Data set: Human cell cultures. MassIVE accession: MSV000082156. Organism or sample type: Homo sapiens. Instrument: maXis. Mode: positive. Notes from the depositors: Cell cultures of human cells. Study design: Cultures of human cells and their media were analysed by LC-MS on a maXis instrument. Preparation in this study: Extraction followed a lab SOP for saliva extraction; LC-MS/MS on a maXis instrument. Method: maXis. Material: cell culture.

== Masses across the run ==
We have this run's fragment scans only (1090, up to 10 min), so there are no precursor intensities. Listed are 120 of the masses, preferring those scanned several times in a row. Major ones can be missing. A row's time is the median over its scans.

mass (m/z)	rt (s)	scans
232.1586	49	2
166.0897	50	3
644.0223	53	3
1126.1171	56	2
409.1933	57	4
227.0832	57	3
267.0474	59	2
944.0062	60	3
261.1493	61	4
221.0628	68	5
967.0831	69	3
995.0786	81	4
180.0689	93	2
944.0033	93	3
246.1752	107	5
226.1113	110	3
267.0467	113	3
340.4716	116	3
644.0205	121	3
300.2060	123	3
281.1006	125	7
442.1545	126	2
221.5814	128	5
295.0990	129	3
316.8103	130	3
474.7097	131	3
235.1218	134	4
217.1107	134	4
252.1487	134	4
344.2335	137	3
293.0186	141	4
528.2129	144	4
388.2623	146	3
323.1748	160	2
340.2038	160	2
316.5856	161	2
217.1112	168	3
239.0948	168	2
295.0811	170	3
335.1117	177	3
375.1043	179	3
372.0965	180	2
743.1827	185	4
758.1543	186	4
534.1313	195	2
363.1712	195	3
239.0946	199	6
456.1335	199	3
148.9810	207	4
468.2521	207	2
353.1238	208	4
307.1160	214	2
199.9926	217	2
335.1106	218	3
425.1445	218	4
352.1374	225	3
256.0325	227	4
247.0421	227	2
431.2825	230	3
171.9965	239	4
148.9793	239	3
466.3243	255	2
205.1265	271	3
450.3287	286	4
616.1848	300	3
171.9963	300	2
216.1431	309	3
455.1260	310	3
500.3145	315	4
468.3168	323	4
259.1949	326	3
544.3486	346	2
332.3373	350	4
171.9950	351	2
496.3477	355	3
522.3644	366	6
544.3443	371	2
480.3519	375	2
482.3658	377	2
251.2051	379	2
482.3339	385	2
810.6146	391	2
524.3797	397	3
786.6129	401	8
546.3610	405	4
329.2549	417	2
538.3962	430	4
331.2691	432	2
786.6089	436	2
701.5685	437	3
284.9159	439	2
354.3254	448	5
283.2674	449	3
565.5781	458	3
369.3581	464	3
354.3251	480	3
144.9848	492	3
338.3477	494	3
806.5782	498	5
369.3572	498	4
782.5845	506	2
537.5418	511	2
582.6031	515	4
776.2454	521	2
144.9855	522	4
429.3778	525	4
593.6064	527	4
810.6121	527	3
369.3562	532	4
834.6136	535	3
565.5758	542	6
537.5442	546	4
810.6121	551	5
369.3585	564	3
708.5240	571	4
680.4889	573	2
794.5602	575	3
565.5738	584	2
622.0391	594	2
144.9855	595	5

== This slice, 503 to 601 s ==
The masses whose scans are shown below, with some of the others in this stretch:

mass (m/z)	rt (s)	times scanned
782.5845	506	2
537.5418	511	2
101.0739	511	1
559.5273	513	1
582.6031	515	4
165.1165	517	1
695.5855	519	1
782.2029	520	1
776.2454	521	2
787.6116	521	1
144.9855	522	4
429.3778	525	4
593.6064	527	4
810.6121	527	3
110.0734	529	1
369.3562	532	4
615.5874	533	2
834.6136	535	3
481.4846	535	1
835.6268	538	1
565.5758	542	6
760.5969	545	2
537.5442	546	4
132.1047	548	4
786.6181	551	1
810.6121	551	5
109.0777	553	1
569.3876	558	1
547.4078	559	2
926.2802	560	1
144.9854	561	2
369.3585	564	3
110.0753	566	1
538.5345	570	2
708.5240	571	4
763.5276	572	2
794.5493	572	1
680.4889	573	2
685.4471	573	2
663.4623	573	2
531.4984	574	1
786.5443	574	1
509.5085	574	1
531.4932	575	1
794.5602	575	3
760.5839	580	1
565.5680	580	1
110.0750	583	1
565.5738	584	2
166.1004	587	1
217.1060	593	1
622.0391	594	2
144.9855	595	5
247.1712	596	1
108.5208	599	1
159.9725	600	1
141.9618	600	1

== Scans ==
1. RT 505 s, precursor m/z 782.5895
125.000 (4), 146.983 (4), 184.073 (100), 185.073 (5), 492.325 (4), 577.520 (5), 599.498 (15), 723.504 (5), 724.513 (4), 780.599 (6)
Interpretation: Tentatively the lipid SM 38:6;O3 (C43H77N2O7P, [M+NH4]+). This scan alone may not settle the call. (p = 0.52).
Assigned peaks:
  m/z 723.504 C40H72N2O7P+

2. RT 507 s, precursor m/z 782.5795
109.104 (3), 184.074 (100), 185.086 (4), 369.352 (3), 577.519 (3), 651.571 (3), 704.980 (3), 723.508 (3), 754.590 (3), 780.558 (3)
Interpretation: Tentatively the lipid PC 36:4 (C44H80NO8P, [M+H]+). (p = 0.64).
Assigned peaks:
  m/z 184.074 C5H15NO4P+

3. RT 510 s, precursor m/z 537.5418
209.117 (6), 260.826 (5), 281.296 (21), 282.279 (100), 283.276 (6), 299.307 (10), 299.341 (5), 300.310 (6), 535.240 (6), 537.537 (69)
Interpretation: Tentatively N-[2-(hexadecanoylamino)ethyl]hexadecanamide, CCCCCCCCCCCCCCCC(=O)NCCNC(=O)CCCCCCCCCCCCCCC or a related isomer (C34H68N2O2, [M+H]+). (p = 0.54). Class: Fatty Acyls.
Assigned peaks:
  m/z 281.296 C18H37N2+
  m/z 282.279 C18H36NO+
  m/z 283.276 C17H35N2O+
  m/z 299.307 C18H39N2O+
  m/z 299.341 C19H43N2+
  m/z 537.537 precursor

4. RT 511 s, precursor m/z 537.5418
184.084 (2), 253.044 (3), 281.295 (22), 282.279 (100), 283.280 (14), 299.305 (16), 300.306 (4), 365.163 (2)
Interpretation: Tentatively N-[2-(hexadecanoylamino)ethyl]hexadecanamide, CCCCCCCCCCCCCCCC(=O)NCCNC(=O)CCCCCCCCCCCCCCC or a related isomer (C34H68N2O2, [M+H]+). (p = 0.66). Class: Fatty Acyls.
Assigned peaks:
  m/z 281.295 C18H37N2+
  m/z 282.279 C18H36NO+
  m/z 299.305 C18H39N2O+

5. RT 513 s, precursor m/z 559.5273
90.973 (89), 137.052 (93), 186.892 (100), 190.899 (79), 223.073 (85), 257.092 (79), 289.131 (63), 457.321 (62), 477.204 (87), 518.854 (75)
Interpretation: Elutes with scan 3, and the two masses fit one molecule, C34H68N2O2, as [M+H]+ there and [M+Na]+ here. That would make the ion C34H68N2NaO2+.

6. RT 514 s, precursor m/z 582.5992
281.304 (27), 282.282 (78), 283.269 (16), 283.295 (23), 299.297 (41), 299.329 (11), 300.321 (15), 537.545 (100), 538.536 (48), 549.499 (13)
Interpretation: Tentatively N-[2-(hexadecanoylamino)ethyl]octadecanamide, CCCCCCCCCCCCCCCCCC(=O)NCCNC(=O)CCCCCCCCCCCCCCC or a related isomer (C36H72N2O2, [M+NH4]+). This scan alone may not settle the call. (p = 0.67).
Assigned peaks:
  m/z 282.282 C18H36NO+
  m/z 299.297 C19H39O2+
  m/z 538.536 C33H68N3O2+

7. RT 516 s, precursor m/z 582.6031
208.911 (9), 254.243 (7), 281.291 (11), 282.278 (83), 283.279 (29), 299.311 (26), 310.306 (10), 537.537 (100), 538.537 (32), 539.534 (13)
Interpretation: Best ion formula, uncertain: C36H76N3O2+. Another ion of the same compound would help confirm this. (p = 0.59).
Assigned peaks:
  m/z 282.278 C18H36NO+
  m/z 537.537 C34H69N2O2+

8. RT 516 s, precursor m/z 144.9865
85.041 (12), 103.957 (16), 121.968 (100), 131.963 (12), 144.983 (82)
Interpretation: Likely inorganic or metal-containing ion. This scan alone may not settle the call. (p = 0.77)

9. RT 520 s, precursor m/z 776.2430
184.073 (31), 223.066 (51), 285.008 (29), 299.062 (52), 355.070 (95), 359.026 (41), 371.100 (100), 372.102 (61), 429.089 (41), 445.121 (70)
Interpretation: Likely siloxane background ion. This scan alone may not settle the call. (p = 0.93)

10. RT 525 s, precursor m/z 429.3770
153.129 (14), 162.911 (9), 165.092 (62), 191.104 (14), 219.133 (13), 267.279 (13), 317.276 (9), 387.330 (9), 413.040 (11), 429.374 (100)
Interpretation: Best ion formula, uncertain: C29H49O2+.

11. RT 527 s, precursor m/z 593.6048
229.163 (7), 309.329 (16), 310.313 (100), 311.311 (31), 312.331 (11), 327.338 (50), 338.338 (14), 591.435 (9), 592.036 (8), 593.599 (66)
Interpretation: Best ion formula, uncertain: C38H77N2O2+. This scan alone may not settle the call. (p = 0.72).
Ranked candidates for C38H76N2O2 [M+H]+:
  CCCCCCCCCCCCCCCCCC(=O)NCCNC(=O)CCCCCCCCCCCCCCCCC: 24%
  CC(C)CCCCCCCCCCCCCCC(=O)NCCNC(=O)CCCCCCCCCCCCCCC(C)C: 9%
  not listed: 67%
Assigned peaks:
  m/z 309.329 C20H41N2+
  m/z 310.313 C20H40NO+
  m/z 327.338 C20H43N2O+
  m/z 593.599 precursor

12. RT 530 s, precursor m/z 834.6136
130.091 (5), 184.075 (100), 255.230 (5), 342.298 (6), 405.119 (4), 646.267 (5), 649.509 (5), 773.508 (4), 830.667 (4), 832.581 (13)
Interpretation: Best ion formula, uncertain: C48H85NO8P+. (p = 0.62).
Assigned peaks:
  m/z 342.298 C20H40NO3+

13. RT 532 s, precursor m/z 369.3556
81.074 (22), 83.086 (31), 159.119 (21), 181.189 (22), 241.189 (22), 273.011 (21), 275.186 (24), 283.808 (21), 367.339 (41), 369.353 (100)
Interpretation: Fragments with one fitting formula: 83.086 C6H11+. No confident formula. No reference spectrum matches.

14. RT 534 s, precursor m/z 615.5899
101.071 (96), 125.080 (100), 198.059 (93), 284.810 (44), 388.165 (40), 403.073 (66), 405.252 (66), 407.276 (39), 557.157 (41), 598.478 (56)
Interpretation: Best ion formula, uncertain: C38H76N2NaO2+. Another ion of the same compound would help confirm this.

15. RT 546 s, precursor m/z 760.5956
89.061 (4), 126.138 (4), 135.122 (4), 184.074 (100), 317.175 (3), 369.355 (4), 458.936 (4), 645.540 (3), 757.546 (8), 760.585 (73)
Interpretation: Tentatively the lipid PC 34:1 (C42H82NO8P, [M+H]+). (p = 0.58).
Assigned peaks:
  m/z 184.074 C5H15NO4P+
  m/z 760.585 precursor

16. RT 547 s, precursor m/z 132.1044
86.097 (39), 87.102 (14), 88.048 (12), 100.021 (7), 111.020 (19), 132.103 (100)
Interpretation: Best ion formula, uncertain: C6H14NO2+. This scan alone may not settle the call.

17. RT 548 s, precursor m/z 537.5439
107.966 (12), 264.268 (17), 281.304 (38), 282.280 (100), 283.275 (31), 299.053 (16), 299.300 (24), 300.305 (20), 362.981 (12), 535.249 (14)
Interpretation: Tentatively N-[2-(hexadecanoylamino)ethyl]hexadecanamide, CCCCCCCCCCCCCCCC(=O)NCCNC(=O)CCCCCCCCCCCCCCC or a related isomer (C34H68N2O2, [M+H]+). This scan alone may not settle the call. (p = 0.70).
Assigned peaks:
  m/z 264.268 C18H34N+
  m/z 282.280 C18H36NO+
  m/z 283.275 C17H35N2O+

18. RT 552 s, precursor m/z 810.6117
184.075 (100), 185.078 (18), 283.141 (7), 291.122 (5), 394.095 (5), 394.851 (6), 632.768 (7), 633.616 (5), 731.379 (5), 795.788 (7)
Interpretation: Best ion formula, uncertain: C46H85NO8P+. (p = 0.56)

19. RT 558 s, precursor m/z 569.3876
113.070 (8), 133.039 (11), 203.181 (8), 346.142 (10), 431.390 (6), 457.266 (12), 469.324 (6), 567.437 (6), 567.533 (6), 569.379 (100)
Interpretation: The ion is C33H54NaO6+. Another ion of the same compound would help confirm this.

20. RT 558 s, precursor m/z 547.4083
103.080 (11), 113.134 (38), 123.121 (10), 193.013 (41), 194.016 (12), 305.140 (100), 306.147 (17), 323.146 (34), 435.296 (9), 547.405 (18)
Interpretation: Ion C33H55O6+, likely [M+H]+ of C33H54O6; structure open. (p = 0.75). Class: Benzene and substituted derivatives.
Ranked candidates for C33H54O6 [M+H]+:
  Tris(2-ethylhexyl)trimellitate, CCCCC(CC)COC(=O)c1ccc(C(=O)OCC(CC)CCCC)c(C(=O)OCC(CC)CCCC)c1: 22%
  trioctyl benzene-1,2,4-tricarboxylate, CCCCCCCCOC(=O)c1ccc(C(=O)OCCCCCCCC)c(C(=O)OCCCCCCCC)c1: 18%
  tris(2-methylheptyl) benzene-1,2,4-tricarboxylate, CCCCCC(C)COC(=O)c1ccc(C(=O)OCC(C)CCCCC)c(C(=O)OCC(C)CCCCC)c1: 16%
  CCCCCC(C)COC(=O)c1ccc(C(=O)OCCC(C)CCCC)c(C(=O)OCCCCC(C)CC)c1: 4%
  not listed: 40%
Assigned peaks:
  m/z 113.134 C8H17+
  m/z 193.013 C9H5O5+
  m/z 305.140 C17H21O5+
  m/z 547.405 precursor

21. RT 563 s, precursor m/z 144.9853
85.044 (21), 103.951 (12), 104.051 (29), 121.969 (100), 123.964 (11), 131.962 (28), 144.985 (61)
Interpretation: Best ion formula, uncertain: C5H2N2NaS+. This scan alone may not settle the call. Much of the strong signal is not assigned to this ion.

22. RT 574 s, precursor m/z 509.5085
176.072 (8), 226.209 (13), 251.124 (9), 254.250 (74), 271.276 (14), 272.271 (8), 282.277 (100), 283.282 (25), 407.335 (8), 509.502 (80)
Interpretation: Ion C32H65N2O2+, likely [M+H]+ of C32H64N2O2; structure open. (p = 0.84).
Ranked candidates for C32H64N2O2 [M+H]+:
  N-[2-(tetradecanoylamino)ethyl]hexadecanamide, CCCCCCCCCCCCCCCC(=O)NCCNC(=O)CCCCCCCCCCCCC: 46%
  not listed: 54%
Assigned peaks:
  m/z 254.250 C16H32NO+
  m/z 271.276 C16H35N2O+
  m/z 282.277 C18H36NO+
  m/z 509.502 precursor

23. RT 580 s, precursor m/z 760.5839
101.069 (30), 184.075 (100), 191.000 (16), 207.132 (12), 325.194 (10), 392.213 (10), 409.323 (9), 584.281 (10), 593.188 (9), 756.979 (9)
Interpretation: Tentatively the lipid PC 34:1 (C42H82NO8P, [M+H]+). (p = 0.57)

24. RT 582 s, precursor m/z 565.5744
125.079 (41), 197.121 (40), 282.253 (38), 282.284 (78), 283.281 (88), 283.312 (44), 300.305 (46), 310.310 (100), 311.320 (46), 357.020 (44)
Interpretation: The ion is C36H73N2O2+. This scan alone may not settle the call.

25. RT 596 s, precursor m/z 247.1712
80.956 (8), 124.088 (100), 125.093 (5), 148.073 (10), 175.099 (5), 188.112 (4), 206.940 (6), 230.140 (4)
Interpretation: Best ion formula, uncertain: C16H23O2+. This scan alone may not settle the call. (p = 0.87)

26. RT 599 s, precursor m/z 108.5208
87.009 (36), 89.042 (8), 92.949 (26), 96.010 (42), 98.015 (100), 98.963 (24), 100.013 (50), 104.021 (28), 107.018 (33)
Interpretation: No confident formula. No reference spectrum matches.

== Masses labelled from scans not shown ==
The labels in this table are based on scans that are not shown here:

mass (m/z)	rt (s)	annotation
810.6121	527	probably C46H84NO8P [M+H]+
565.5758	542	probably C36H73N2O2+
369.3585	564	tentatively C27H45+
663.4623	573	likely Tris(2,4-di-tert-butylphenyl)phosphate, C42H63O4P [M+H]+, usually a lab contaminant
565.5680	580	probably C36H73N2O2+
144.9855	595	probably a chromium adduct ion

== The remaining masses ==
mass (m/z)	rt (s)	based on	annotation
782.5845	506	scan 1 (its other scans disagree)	tentatively SM 38:6;O3, C43H77N2O7P [M+NH4]+
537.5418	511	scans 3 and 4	tentatively N-[2-(hexadecanoylamino)ethyl]hexadecanamide or an isomer, C34H68N2O2 [M+H]+, usually a lab contaminant
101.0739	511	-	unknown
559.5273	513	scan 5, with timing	probably [M+Na]+ of the molecule that gives 537.5418 (tentatively N-[2-(hexadecanoylamino)ethyl]hexadecanamide or an isomer), usually a lab contaminant
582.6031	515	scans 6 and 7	tentatively N-[2-(hexadecanoylamino)ethyl]octadecanamide or an isomer, C36H72N2O2 [M+NH4]+, usually a lab contaminant
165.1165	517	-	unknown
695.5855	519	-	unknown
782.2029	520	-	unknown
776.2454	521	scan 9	probably a siloxane background ion
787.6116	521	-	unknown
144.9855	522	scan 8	probably an inorganic or metal-containing ion
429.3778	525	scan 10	tentatively C29H49O2+
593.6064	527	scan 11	tentatively C38H77N2O2+
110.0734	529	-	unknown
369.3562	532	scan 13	unknown
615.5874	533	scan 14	tentatively C38H76N2NaO2+
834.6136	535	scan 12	tentatively C48H85NO8P+
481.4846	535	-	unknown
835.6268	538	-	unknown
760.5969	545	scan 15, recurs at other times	tentatively PC 34:1, C42H82NO8P [M+H]+ (perhaps background, or a peak's tail)
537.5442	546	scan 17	tentatively N-[2-(hexadecanoylamino)ethyl]hexadecanamide or an isomer, C34H68N2O2 [M+H]+, usually a lab contaminant
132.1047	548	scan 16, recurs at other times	tentatively C6H14NO2+ (perhaps background, or a peak's tail)
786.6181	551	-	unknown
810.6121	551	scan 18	tentatively C46H85NO8P+
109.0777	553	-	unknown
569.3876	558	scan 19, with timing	probably [M+Na]+ of the molecule that gives 547.4078 (C33H54O6)
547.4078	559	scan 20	probably C33H54O6 [M+H]+
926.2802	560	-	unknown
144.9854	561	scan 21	tentatively C5H2N2NaS+ (the spectrum may be mixed)
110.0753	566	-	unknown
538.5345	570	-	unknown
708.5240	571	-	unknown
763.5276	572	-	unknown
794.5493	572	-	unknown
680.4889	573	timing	probably [M+NH4]+ of the molecule that gives 663.4623 (likely Tris(2,4-di-tert-butylphenyl)phosphate), usually a lab contaminant
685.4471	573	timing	probably [M+Na]+ of the molecule that gives 663.4623 (likely Tris(2,4-di-tert-butylphenyl)phosphate), usually a lab contaminant
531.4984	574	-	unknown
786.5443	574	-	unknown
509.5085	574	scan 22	probably C32H64N2O2 [M+H]+
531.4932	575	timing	probably [M+Na]+ of the molecule that gives 509.5085 (C32H64N2O2)
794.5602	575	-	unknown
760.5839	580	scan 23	tentatively PC 34:1, C42H82NO8P [M+H]+
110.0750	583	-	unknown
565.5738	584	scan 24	probably C36H73N2O2+
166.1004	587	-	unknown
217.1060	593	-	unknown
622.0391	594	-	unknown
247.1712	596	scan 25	tentatively C16H23O2+
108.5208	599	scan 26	unknown
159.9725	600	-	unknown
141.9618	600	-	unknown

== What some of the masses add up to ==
- At 511 s, 2 masses probably come from one molecule, tentatively N-[2-(hexadecanoylamino)ethyl]hexadecanamide or an isomer (C34H68N2O2), usually a lab contaminant: 537.5418 [M+H]+ and 559.5273 [M+Na]+.
- At 559 s, 2 masses probably come from one molecule, C33H54O6: 547.4078 [M+H]+ and 569.3876 [M+Na]+.
- At 573 s, 3 masses probably come from one molecule, likely Tris(2,4-di-tert-butylphenyl)phosphate (C42H63O4P), usually a lab contaminant: 663.4623 [M+H]+, 685.4471 [M+Na]+ and 680.4889 [M+NH4]+.
- At 574 s, 2 masses probably come from one molecule, C32H64N2O2: 509.5085 [M+H]+ and 531.4932 [M+Na]+.